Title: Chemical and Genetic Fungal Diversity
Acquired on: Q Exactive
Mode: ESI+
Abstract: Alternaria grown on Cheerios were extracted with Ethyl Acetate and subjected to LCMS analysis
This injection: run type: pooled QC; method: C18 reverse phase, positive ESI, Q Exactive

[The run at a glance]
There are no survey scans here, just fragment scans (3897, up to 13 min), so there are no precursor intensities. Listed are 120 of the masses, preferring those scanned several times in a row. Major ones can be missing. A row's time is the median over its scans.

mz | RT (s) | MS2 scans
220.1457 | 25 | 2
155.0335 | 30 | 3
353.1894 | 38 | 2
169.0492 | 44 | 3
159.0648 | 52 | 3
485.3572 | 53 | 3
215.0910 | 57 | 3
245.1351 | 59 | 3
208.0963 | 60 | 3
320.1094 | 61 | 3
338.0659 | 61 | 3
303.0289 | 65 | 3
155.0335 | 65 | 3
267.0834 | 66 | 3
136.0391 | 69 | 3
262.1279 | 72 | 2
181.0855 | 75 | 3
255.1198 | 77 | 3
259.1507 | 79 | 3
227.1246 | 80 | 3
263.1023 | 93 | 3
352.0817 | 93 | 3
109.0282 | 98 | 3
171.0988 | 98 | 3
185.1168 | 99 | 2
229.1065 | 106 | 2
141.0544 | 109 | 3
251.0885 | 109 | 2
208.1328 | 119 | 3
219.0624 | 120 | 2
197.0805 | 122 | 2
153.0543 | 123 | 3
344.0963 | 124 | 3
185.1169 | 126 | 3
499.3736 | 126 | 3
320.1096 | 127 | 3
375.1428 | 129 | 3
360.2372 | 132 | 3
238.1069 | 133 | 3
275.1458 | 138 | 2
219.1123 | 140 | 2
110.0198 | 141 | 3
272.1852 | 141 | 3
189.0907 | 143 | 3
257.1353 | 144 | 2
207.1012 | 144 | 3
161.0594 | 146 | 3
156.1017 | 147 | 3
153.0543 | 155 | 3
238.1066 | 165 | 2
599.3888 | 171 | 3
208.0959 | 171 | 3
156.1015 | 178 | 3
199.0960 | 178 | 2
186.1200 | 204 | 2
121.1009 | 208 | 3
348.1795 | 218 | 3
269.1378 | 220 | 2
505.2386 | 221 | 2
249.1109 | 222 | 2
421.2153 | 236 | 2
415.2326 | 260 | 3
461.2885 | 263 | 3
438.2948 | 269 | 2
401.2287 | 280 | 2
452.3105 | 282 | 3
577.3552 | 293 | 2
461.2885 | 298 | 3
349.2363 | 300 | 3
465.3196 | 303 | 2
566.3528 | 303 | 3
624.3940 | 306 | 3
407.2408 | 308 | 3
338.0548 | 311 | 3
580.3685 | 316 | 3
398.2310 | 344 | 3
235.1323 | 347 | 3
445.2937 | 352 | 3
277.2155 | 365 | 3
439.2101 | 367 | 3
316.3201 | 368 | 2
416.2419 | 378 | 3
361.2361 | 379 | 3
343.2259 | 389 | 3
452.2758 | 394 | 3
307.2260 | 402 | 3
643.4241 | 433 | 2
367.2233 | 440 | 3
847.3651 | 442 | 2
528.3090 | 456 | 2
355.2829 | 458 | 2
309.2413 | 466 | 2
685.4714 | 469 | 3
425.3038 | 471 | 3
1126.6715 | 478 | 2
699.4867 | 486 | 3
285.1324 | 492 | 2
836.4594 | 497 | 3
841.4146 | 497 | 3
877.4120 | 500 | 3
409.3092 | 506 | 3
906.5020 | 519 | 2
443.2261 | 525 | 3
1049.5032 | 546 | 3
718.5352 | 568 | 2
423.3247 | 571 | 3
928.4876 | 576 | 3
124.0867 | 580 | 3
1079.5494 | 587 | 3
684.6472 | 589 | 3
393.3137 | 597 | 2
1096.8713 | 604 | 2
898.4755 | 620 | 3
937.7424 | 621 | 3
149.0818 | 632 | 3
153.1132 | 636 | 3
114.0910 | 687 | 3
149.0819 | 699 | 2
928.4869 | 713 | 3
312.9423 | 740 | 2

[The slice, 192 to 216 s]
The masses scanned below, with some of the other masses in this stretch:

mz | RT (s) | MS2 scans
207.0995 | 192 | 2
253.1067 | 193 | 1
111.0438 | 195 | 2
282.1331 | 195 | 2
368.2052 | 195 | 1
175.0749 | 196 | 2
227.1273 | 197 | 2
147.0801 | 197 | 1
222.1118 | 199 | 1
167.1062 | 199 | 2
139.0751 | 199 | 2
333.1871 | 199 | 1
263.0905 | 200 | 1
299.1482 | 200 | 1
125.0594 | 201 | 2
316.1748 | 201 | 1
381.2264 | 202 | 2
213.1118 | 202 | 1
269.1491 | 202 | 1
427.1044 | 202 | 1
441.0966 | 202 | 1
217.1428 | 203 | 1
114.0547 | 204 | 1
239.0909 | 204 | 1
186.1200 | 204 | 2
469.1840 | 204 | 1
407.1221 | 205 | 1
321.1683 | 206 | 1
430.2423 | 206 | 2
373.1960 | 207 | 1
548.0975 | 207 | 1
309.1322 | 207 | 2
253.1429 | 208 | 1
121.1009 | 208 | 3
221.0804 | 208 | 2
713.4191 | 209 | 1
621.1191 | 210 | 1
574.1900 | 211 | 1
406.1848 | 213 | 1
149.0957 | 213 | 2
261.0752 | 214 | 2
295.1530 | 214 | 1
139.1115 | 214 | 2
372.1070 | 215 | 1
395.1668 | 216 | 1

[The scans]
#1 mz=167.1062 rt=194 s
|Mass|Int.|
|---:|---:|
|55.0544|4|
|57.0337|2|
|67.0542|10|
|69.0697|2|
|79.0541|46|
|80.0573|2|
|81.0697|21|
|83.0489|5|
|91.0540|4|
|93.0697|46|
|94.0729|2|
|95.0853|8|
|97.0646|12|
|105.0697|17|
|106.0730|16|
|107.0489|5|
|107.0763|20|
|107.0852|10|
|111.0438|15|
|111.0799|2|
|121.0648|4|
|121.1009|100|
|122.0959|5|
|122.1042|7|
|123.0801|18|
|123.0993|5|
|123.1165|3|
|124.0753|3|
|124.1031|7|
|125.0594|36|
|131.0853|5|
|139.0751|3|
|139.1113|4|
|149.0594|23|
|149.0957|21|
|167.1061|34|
The ion is C10H15O2+.
Assigned peaks:
67.0542 = C5H7+
79.0541 = C6H7+ (C4H8O2 lost)
81.0697 = C6H9+ (C4H6O2 lost)
83.0489 = C5H7O+ (C5H8O lost)
93.0697 = C7H9+ (C3H6O2 lost)
95.0853 = C7H11+ (C3H4O2 lost)
97.0646 = C6H9O+ (C4H6O lost)
105.0697 = C8H9+ (C2H6O2 lost)
107.0489 = C7H7O+ (C3H8O lost)
107.0852 = C8H11+ (C2H4O2 lost)
111.0438 = C6H7O2+ (C4H8 lost)
121.1009 = C9H13+ (CH2O2 lost)
123.0801 = C8H11O+ (C2H4O lost)
125.0594 = C7H9O2+ (C3H6 lost)
131.0853 = C10H11+ (2 H2O lost)
149.0957 = C10H13O+ (H2O lost)
167.1061 = C10H15O2+ (precursor)

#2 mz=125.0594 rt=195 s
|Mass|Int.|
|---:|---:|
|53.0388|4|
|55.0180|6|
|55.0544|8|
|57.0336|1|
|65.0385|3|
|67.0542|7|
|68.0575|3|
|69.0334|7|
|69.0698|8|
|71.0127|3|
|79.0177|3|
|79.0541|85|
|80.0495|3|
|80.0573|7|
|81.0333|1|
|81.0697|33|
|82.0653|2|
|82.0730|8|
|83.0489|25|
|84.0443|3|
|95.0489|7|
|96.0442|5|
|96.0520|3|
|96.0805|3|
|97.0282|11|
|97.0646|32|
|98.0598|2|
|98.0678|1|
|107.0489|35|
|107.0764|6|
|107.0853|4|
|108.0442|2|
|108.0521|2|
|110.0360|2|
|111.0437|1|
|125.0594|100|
The ion is C7H9O2+.
Assigned peaks:
53.0388 = C4H5+ (C3H4O2 lost)
55.0180 = C3H3O+ (C4H6O lost)
55.0544 = C4H7+ (C3H2O2 lost)
67.0542 = C5H7+ (C2H2O2 lost)
69.0334 = C4H5O+ (C3H4O lost)
69.0698 = C5H9+ (C2O2 lost)
71.0127 = C3H3O2+ (C4H6 lost)
79.0541 = C6H7+ (CH2O2 lost)
81.0697 = C6H9+ (CO2 lost)
83.0489 = C5H7O+ (C2H2O lost)
95.0489 = C6H7O+ (CH2O lost)
97.0282 = C5H5O2+ (C2H4 lost)
97.0646 = C6H9O+ (CO lost)
107.0489 = C7H7O+ (H2O lost)
125.0594 = C7H9O2+ (precursor)

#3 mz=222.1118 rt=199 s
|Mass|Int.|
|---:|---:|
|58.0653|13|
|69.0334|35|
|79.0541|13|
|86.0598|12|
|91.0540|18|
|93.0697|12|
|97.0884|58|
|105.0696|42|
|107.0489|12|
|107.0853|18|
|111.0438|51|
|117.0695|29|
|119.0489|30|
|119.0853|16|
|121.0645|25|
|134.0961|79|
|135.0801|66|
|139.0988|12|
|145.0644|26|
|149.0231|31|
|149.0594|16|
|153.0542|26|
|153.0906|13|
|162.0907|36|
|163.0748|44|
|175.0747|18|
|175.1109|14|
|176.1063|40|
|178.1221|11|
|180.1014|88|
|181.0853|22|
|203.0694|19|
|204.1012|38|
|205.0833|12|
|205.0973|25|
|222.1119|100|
The ion is C12H16NO3+.
Assigned peaks:
58.0653 = C3H8N+
69.0334 = C4H5O+
79.0541 = C6H7+
86.0598 = C4H8NO+
91.0540 = C7H7+
93.0697 = C7H9+
105.0696 = C8H9+
107.0489 = C7H7O+
107.0853 = C8H11+
111.0438 = C6H7O2+
117.0695 = C9H9+
119.0489 = C8H7O+
119.0853 = C9H11+
121.0645 = C8H9O+
134.0961 = C9H12N+ (C3H4O3 lost)
135.0801 = C9H11O+ (C3H5NO2 lost)
145.0644 = C10H9O+ (C2H7NO2 lost)
149.0231 = C8H5O3+ (C4H11N lost)
149.0594 = C9H9O2+ (C3H7NO lost)
153.0542 = C8H9O3+ (C4H7N lost)
153.0906 = C9H13O2+ (C3H3NO lost)
162.0907 = C10H12NO+ (C2H4O2 lost)
163.0748 = C10H11O2+ (C2H5NO lost)
175.0747 = C11H11O2+ (CH5NO lost)
176.1063 = C11H14NO+ (CH2O2 lost)
178.1221 = C11H16NO+ (CO2 lost)
180.1014 = C10H14NO2+ (C2H2O lost)
181.0853 = C10H13O3+ (C2H3N lost)
204.1012 = C12H14NO2+ (H2O lost)
222.1119 = C12H16NO3+ (precursor)

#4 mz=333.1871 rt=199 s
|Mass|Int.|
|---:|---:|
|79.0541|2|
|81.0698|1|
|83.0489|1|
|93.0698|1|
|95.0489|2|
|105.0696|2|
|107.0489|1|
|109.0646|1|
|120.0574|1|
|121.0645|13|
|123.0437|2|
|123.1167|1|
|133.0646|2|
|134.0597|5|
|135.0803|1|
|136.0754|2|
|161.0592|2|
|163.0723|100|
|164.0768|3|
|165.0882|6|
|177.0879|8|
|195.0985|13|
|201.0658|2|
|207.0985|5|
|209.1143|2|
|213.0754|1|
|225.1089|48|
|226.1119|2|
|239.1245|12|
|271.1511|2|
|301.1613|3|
Likely formula C12H24N6O5 ([M+H]+, ion C12H25N6O5+).
Possible structures for C12H24N6O5 [M+H]+ (probability):
COCN(COC)c1nc(NCO)nc(N(COC)COC)n1: 47%
COCNc1nc(N(CO)COC)nc(N(COC)COC)n1: 30%
something else: 23%
Assigned peaks:
121.0645 = C8H9O+
134.0597 = C8H8NO+
163.0723 = C6H7N6+
165.0882 = C6H9N6+
177.0879 = C7H9N6+
239.1245 = C9H15N6O2+

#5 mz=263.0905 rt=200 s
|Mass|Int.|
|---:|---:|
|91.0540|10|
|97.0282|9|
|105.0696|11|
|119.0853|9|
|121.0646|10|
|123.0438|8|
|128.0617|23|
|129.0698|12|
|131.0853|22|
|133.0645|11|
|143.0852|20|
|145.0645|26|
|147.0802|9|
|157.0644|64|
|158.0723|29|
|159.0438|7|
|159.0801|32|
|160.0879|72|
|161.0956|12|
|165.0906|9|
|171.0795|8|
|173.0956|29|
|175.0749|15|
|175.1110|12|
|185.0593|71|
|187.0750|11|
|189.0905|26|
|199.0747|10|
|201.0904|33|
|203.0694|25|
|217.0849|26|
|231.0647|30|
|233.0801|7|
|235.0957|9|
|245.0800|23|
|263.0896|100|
The ion is C14H15O5+.
Possible structures for C14H14O5 [M+H]+ (probability):
COc1cc(C)c2c(c1)C1OC(=O)CC1(C)OC2=O: 6%
COC(=O)C12CC(=O)OC1c1cc(OC)ccc1C2: 5%
CC=C1C(=O)OC23C=CC4C(OC)=COC(OC12)C43 (in silico): 5%
COC(=O)C1=CC2C=C(C)C1C1(CCC(=O)O1)C2=O: 3%
something else: 81%
Assigned peaks:
91.0540 = C7H7+
97.0282 = C5H5O2+
105.0696 = C8H9+
119.0853 = C9H11+
121.0646 = C8H9O+
123.0438 = C7H7O2+
128.0617 = C10H8+•
129.0698 = C10H9+
131.0853 = C10H11+
133.0645 = C9H9O+
143.0852 = C11H11+
145.0645 = C10H9O+
147.0802 = C10H11O+
157.0644 = C11H9O+
158.0723 = C11H10O+•
159.0438 = C10H7O2+
159.0801 = C11H11O+
160.0879 = C11H12O+•
161.0956 = C11H13O+
165.0906 = C10H13O2+ (C4H2O3 lost)
171.0795 = C12H11O+ (C2H4O4 lost)
173.0956 = C12H13O+ (C2H2O4 lost)
175.0749 = C11H11O2+ (C3H4O3 lost)
175.1110 = C12H15O+ (C2O4 lost)
185.0593 = C12H9O2+ (C2H6O3 lost)
187.0750 = C12H11O2+ (C2H4O3 lost)
189.0905 = C12H13O2+ (C2H2O3 lost)
199.0747 = C13H11O2+ (CH2O2 + H2O lost)
201.0904 = C13H13O2+ (CH2O3 lost)
203.0694 = C12H11O3+ (C2H4O2 lost)
217.0849 = C13H13O3+ (CH2O2 lost)
231.0647 = C13H11O4+ (CH4O lost)
233.0801 = C13H13O4+ (CH2O lost)
235.0957 = C13H15O4+ (CO lost)
245.0800 = C14H13O4+ (H2O lost)
263.0896 = C14H15O5+ (precursor)

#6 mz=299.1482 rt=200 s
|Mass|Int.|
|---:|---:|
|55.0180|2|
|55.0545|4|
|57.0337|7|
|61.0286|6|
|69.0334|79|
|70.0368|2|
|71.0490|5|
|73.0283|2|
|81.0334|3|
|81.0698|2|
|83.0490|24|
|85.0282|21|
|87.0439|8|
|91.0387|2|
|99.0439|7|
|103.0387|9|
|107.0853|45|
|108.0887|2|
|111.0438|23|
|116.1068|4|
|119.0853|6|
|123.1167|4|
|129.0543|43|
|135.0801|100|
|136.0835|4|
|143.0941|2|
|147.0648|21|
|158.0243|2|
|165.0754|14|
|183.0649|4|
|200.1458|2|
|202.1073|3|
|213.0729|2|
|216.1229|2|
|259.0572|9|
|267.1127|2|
Likely formula C15H22O6 ([M+H]+, ion C15H23O6+).
Possible structures for C15H22O6 [M+H]+ (probability):
Cc1ccc(C2OCC(O)C(C(O)C(O)CO)O2)cc1C: 14%
Cc1ccc(C2OC(CO)C(O)C(C(O)CO)O2)cc1C: 11%
Cc1ccc(C2OCC(O)C(C(O)C(O)CO)O2)c(C)c1: 5%
something else: 70%
Assigned peaks:
57.0337 = C3H5O+
61.0286 = C2H5O2+
69.0334 = C4H5O+
71.0490 = C4H7O+
83.0490 = C5H7O+
85.0282 = C4H5O2+
87.0439 = C4H7O2+
99.0439 = C5H7O2+
103.0387 = C4H7O3+
107.0853 = C8H11+
111.0438 = C6H7O2+
119.0853 = C9H11+
129.0543 = C6H9O3+
135.0801 = C9H11O+
147.0648 = C6H11O4+
165.0754 = C6H13O5+
183.0649 = C9H11O4+

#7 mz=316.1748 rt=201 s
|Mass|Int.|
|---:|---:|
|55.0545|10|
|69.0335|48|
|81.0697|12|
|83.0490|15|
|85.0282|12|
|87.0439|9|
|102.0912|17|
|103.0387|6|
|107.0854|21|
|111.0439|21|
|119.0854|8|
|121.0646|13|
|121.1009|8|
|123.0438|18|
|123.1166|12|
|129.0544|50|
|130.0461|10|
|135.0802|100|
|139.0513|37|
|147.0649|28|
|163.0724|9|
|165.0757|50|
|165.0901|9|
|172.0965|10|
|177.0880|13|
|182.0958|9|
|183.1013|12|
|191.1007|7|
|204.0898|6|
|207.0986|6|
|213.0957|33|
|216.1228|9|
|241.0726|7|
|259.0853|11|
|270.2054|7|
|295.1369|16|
Appears at about the same time as scan 6, and the two masses fit one molecule, C15H22O6, as [M+H]+ there and [M+NH4]+ here. The ion is then C15H26NO6+.
Assigned peaks:
55.0545 = C4H7+
69.0335 = C4H5O+
81.0697 = C6H9+
83.0490 = C5H7O+
85.0282 = C4H5O2+
87.0439 = C4H7O2+
103.0387 = C4H7O3+
107.0854 = C8H11+
111.0439 = C6H7O2+
119.0854 = C9H11+
121.0646 = C8H9O+
121.1009 = C9H13+
123.0438 = C7H7O2+
123.1166 = C9H15+
129.0544 = C6H9O3+
135.0802 = C9H11O+
147.0649 = C6H11O4+
165.0757 = C6H13O5+
165.0901 = C10H13O2+
172.0965 = C8H14NO3+
182.0958 = C13H12N+
183.1013 = C10H15O3+
216.1228 = C10H18NO4+

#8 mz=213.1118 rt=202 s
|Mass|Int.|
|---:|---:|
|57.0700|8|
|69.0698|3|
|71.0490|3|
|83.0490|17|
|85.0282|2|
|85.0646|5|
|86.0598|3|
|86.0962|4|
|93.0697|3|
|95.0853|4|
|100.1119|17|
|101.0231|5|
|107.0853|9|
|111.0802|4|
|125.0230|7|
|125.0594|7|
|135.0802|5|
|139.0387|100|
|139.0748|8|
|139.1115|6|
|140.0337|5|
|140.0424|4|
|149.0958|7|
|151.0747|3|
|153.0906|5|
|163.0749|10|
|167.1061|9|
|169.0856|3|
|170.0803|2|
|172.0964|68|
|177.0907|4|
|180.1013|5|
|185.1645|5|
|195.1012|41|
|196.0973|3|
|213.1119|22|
Likely formula C11H16O4 ([M+H]+, ion C11H17O4+).
Assigned peaks:
57.0700 = C4H9+
83.0490 = C5H7O+
85.0646 = C5H9O+
95.0853 = C7H11+
101.0231 = C4H5O3+
107.0853 = C8H11+
111.0802 = C7H11O+
125.0230 = C6H5O3+ (C5H12O lost)
125.0594 = C7H9O2+ (C4H8O2 lost)
135.0802 = C9H11O+ (C2H6O3 lost)
139.0387 = C7H7O3+ (C4H10O lost)
139.0748 = C8H11O2+ (C3H6O2 lost)
139.1115 = C9H15O+ (C2H2O3 lost)
149.0958 = C10H13O+ (CH2O2 + H2O lost)
153.0906 = C9H13O2+ (C2H4O2 lost)
163.0749 = C10H11O2+
167.1061 = C10H15O2+ (CH2O2 lost)
195.1012 = C11H15O3+ (H2O lost)
213.1119 = C11H17O4+ (precursor)

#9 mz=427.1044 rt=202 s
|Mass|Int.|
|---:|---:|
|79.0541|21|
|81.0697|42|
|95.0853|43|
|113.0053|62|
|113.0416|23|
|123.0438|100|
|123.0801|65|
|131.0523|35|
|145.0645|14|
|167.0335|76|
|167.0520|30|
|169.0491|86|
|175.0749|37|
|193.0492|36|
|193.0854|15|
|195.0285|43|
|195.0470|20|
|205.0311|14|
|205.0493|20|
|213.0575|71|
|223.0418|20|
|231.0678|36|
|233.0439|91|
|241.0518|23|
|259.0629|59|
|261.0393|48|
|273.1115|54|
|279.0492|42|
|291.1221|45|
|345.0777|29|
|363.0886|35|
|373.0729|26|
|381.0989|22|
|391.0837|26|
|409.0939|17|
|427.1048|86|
The ion is C19H23O9S+.
Assigned peaks:
79.0541 = C6H7+
81.0697 = C6H9+
95.0853 = C7H11+
113.0053 = C5H5OS+
113.0416 = C6H9S+
123.0438 = C7H7O2+
123.0801 = C8H11O+
131.0523 = C6H11OS+
145.0645 = C10H9O+
167.0335 = C8H7O4+
167.0520 = C9H11OS+
169.0491 = C8H9O4+
175.0749 = C11H11O2+
193.0492 = C10H9O4+
193.0854 = C11H13O3+
195.0285 = C9H7O5+
195.0470 = C10H11O2S+
205.0311 = C11H9O2S+
205.0493 = C11H9O4+
213.0575 = C10H13O3S+
223.0418 = C11H11O3S+
231.0678 = C10H15O4S+
233.0439 = C12H9O5+
241.0518 = C11H13O4S+
259.0629 = C11H15O5S+
261.0393 = C13H9O6+
273.1115 = C16H17O4+
279.0492 = C13H11O7+
291.1221 = C16H19O5+
345.0777 = C18H17O5S+
363.0886 = C18H19O6S+ (CH2O2 + H2O lost)
373.0729 = C19H17O6S+ (3 H2O lost)
381.0989 = C18H21O7S+ (CH2O2 lost)
391.0837 = C19H19O7S+ (2 H2O lost)
409.0939 = C19H21O8S+ (H2O lost)
427.1048 = C19H23O9S+ (precursor)

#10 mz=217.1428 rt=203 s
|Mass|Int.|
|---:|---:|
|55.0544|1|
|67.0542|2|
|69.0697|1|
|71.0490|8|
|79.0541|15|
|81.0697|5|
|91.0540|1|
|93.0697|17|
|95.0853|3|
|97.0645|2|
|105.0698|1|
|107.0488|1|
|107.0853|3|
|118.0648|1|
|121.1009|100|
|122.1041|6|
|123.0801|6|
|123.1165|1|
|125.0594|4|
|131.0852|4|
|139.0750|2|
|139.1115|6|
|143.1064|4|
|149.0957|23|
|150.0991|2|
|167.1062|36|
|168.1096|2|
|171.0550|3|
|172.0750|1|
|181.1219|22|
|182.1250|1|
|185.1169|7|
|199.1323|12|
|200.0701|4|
Likely formula C11H20O4 ([M+H]+, ion C11H21O4+).
Assigned peaks:
71.0490 = C4H7O+
79.0541 = C6H7+
81.0697 = C6H9+
93.0697 = C7H9+
121.1009 = C9H13+
123.0801 = C8H11O+
131.0852 = C10H11+
139.1115 = C9H15O+ (C2H6O3 lost)
149.0957 = C10H13O+
167.1062 = C10H15O2+
181.1219 = C11H17O2+ (2 H2O lost)
185.1169 = C10H17O3+ (CH4O lost)
199.1323 = C11H19O3+ (H2O lost)

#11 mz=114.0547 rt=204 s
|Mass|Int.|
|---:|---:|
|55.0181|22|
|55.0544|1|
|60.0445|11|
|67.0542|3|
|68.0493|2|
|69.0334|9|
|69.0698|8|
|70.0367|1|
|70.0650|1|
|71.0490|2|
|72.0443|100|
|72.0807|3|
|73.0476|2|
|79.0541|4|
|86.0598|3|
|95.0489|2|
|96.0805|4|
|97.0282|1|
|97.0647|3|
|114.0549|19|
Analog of 5,6-Dihydrouracil (O=C1CCNC(=O)N1); mass difference -0.9952, +CH -N. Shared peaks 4, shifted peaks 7. Formula C5H7NO2, [M+H]+. The scaffold is a hypothesis.
Assigned peaks:
55.0181 = C3H3O+ (C2H5NO lost)
60.0445 = C2H6NO+ (C3H2O lost)
69.0334 = C4H5O+ (CH3NO lost)
70.0650 = C4H8N+ (CO2 lost)
71.0490 = C4H7O+ (HNCO lost)
72.0443 = C3H6NO+ (C2H2O lost)
86.0598 = C4H8NO+ (CO lost)
97.0282 = C5H5O2+ (NH3 lost)
114.0549 = C5H8NO2+ (precursor)

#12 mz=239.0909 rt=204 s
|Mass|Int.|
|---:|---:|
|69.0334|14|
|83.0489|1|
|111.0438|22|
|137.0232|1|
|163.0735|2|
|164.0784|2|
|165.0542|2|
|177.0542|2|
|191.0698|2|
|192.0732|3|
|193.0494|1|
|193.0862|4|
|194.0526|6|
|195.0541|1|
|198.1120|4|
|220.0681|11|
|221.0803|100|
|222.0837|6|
Likely formula C12H14O5 ([M+H]+, ion C12H15O5+).
Possible structures for C12H14O5 [M+H]+ (probability):
Radicinol, CC=Cc1cc2c(c(=O)o1)C(O)C(O)C(C)O2: 20%
CC=Cc1cc2c(c(=O)o1)C(O)C(C(C)O)O2: 13%
something else: 67%
Assigned peaks:
69.0334 = C4H5O+
111.0438 = C6H7O2+
221.0803 = C12H13O4+ (H2O lost)

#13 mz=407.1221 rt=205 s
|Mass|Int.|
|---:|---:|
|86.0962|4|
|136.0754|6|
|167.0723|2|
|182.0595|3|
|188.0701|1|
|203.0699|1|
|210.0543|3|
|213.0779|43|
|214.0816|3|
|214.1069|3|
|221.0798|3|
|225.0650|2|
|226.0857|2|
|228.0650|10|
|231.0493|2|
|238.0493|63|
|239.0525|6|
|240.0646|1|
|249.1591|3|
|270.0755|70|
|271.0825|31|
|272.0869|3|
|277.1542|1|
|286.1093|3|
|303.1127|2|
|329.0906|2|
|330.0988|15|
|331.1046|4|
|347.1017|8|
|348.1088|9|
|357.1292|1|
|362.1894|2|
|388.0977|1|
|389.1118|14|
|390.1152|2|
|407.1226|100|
Tentative composition C22H19N2O6+.
Possible structures for C22H18N2O6 [M+H]+ (probability):
COc1cc(C2Nc3ccccc3C(=O)N2c2ccc3c(c2)OCO3)cc(O)c1O: 14%
COC(=O)c1cc(C2Nc3ccccc3C(=O)N2c2ccc3c(c2)OCO3)oc1C: 7%
COC(=O)c1ccc(-n2cc(C(=O)Nc3ccc(C(=O)O)cc3)c(=O)cc2C)cc1: 6%
something else: 73%
Assigned peaks:
136.0754 = C8H10NO+
210.0543 = C13H8NO2+
213.0779 = C13H11NO2+•
221.0798 = C12H13O4+
228.0650 = C13H10NO3+
238.0493 = C14H8NO3+
270.0755 = C15H12NO4+
271.0825 = C15H13NO4+•
330.0988 = C20H14N2O3+•
347.1017 = C20H15N2O4+ (C2H4O2 lost)
348.1088 = C20H16N2O4+•
389.1118 = C22H17N2O5+ (H2O lost)
407.1226 = C22H19N2O6+ (precursor)

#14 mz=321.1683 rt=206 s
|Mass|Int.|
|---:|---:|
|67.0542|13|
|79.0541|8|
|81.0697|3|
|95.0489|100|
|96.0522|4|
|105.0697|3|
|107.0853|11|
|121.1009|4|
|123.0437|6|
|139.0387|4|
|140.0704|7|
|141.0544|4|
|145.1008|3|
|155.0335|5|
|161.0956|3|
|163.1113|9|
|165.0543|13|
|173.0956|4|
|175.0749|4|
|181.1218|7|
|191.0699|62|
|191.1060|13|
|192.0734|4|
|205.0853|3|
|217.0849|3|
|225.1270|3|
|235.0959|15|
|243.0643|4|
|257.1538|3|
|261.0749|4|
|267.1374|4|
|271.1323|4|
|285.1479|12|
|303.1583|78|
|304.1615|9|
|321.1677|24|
Likely formula C18H24O5 ([M+H]+, ion C18H25O5+).
Assigned peaks:
67.0542 = C5H7+
79.0541 = C6H7+
95.0489 = C6H7O+
107.0853 = C8H11+
121.1009 = C9H13+
123.0437 = C7H7O2+
141.0544 = C7H9O3+
155.0335 = C7H7O4+
163.1113 = C11H15O+
165.0543 = C9H9O3+
175.0749 = C11H11O2+
181.1218 = C11H17O2+
191.0699 = C11H11O3+
191.1060 = C12H15O2+
235.0959 = C13H15O4+ (C5H10O lost)
285.1479 = C18H21O3+ (2 H2O lost)
303.1583 = C18H23O4+ (H2O lost)
321.1677 = C18H25O5+ (precursor)

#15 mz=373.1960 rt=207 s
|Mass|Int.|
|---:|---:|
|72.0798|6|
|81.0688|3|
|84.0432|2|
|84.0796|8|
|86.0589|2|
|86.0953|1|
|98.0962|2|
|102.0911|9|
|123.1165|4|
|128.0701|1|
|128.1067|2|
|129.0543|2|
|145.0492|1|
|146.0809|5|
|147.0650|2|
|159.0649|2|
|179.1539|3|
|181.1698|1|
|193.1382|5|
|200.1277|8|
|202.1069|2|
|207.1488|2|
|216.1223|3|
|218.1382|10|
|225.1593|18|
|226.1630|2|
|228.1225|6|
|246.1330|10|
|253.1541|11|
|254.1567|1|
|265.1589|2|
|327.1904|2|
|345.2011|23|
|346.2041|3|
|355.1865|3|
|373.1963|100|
The ion is C17H29N2O7+.
Assigned peaks:
72.0798 = C4H10N+
81.0688 = C6H9+
84.0432 = C4H6NO+
84.0796 = C5H10N+
86.0589 = C4H8NO+
86.0953 = C5H12N+
98.0962 = C6H12N+
102.0911 = C5H12NO+
123.1165 = C9H15+
128.0701 = C6H10NO2+
128.1067 = C7H14NO+
129.0543 = C6H9O3+
145.0492 = C6H9O4+
146.0809 = C6H12NO3+
147.0650 = C6H11O4+
159.0649 = C7H11O4+
179.1539 = C11H19N2+
181.1698 = C11H21N2+
200.1277 = C10H18NO3+
202.1069 = C9H16NO4+
207.1488 = C12H19N2O+
216.1223 = C10H18NO4+
218.1382 = C10H20NO4+
225.1593 = C12H21N2O2+
228.1225 = C11H18NO4+
246.1330 = C11H20NO5+
253.1541 = C13H21N2O3+
327.1904 = C16H27N2O5+ (CH2O2 lost)
345.2011 = C16H29N2O6+ (CO lost)
355.1865 = C17H27N2O6+ (H2O lost)
373.1963 = C17H29N2O7+ (precursor)

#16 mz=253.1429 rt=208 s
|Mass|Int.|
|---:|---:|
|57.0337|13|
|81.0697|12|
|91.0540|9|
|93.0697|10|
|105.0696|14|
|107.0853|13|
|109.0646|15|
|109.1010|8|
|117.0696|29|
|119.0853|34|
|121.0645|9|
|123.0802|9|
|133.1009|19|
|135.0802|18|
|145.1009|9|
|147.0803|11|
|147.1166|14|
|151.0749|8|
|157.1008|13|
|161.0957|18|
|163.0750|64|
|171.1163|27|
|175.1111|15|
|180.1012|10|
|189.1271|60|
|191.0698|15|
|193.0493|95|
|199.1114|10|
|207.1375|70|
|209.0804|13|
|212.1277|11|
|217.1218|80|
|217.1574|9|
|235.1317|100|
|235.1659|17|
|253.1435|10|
Likely formula C14H20O4 ([M+H]+, ion C14H21O4+).
Assigned peaks:
57.0337 = C3H5O+
81.0697 = C6H9+
91.0540 = C7H7+
93.0697 = C7H9+
105.0696 = C8H9+
107.0853 = C8H11+
109.0646 = C7H9O+
109.1010 = C8H13+
117.0696 = C9H9+
119.0853 = C9H11+
121.0645 = C8H9O+
123.0802 = C8H11O+
133.1009 = C10H13+
135.0802 = C9H11O+
145.1009 = C11H13+
147.0803 = C10H11O+
147.1166 = C11H15+
151.0749 = C9H11O2+
157.1008 = C12H13+
161.0957 = C11H13O+ (C3H8O3 lost)
163.0750 = C10H11O2+ (C4H10O2 lost)
171.1163 = C13H15+
175.1111 = C12H15O+ (C2H6O3 lost)
189.1271 = C13H17O+ (CH2O2 + H2O lost)
191.0698 = C11H11O3+
199.1114 = C14H15O+ (3 H2O lost)
207.1375 = C13H19O2+ (CH2O2 lost)
209.0804 = C11H13O4+ (C3H8 lost)
217.1218 = C14H17O2+ (2 H2O lost)
235.1317 = C14H19O3+ (H2O lost)
253.1435 = C14H21O4+ (precursor)

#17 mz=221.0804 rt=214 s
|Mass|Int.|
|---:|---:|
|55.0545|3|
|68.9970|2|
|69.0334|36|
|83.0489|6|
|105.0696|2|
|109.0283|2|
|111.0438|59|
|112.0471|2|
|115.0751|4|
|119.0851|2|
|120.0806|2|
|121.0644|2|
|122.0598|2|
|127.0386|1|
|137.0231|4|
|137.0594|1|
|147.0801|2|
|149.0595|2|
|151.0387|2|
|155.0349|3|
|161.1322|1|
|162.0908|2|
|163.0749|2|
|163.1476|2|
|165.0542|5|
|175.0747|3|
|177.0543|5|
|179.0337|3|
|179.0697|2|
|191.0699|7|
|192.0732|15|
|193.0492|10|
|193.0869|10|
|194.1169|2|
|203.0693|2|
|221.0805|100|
Appears at about the same time as scan 12, and together they fit one molecule, C12H14O5, as [M+H]+ there and [M+H-H2O]+ here. That would make the ion C12H13O4+.
Assigned peaks:
55.0545 = C4H7+
69.0334 = C4H5O+
83.0489 = C5H7O+
111.0438 = C6H7O2+
137.0231 = C7H5O3+ (C5H8O lost)
149.0595 = C9H9O2+ (C3H4O2 lost)
165.0542 = C9H9O3+ (C3H4O lost)
175.0747 = C11H11O2+ (CH2O2 lost)
177.0543 = C10H9O3+ (C2H4O lost)
179.0337 = C9H7O4+ (C3H6 lost)
191.0699 = C11H11O3+ (CH2O lost)
193.0492 = C10H9O4+ (C2H4 lost)
221.0805 = C12H13O4+ (precursor)

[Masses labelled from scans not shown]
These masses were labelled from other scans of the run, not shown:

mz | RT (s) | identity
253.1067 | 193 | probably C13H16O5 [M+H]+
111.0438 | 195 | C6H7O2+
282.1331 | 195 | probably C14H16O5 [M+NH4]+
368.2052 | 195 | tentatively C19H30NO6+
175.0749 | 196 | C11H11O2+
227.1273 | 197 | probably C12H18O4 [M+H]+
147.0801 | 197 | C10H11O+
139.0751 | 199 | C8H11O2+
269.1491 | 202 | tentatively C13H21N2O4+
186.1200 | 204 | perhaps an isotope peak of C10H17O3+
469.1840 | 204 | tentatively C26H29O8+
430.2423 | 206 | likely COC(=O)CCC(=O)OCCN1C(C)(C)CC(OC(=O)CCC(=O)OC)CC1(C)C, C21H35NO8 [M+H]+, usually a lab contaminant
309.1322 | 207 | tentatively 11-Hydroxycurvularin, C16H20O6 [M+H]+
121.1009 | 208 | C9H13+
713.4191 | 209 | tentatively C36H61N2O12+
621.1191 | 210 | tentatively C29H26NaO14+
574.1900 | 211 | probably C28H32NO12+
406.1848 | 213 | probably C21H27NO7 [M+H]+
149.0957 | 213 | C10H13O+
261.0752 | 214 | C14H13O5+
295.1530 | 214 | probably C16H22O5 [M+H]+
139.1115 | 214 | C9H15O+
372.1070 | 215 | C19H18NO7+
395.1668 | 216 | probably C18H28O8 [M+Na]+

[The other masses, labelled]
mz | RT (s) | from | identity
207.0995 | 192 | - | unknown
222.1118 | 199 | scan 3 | C12H16NO3+
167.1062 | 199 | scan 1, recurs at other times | C10H15O2+ (perhaps background, or a peak's tail)
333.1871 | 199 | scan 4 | probably C12H24N6O5 [M+H]+
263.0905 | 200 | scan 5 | C14H15O5+
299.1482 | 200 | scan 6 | probably C15H22O6 [M+H]+
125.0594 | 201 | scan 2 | C7H9O2+
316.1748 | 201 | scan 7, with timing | probably [M+NH4]+ of the molecule that gives 299.1482 (C15H22O6)
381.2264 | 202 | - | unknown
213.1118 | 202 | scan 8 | probably C11H16O4 [M+H]+
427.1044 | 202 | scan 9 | C19H23O9S+
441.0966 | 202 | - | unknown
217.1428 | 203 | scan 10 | probably C11H20O4 [M+H]+
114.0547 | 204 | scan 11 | probably C5H7NO2 [M+H]+
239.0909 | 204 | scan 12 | probably C12H14O5 [M+H]+
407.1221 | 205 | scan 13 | tentatively C22H19N2O6+
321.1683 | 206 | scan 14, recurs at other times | probably C18H24O5 [M+H]+ (perhaps background, or a peak's tail)
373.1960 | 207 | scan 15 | C17H29N2O7+
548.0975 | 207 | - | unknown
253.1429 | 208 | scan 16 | probably C14H20O4 [M+H]+
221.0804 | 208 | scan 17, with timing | probably [M+H-H2O]+ of the molecule that gives 239.0909 (C12H14O5)

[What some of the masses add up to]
- At 200 s, 2 masses probably come from one molecule, C15H22O6: 299.1482 [M+H]+ and 316.1748 [M+NH4]+.
- At 204 s, 2 masses probably come from one molecule, C12H14O5: 239.0909 [M+H]+ and 221.0804 [M+H-H2O]+.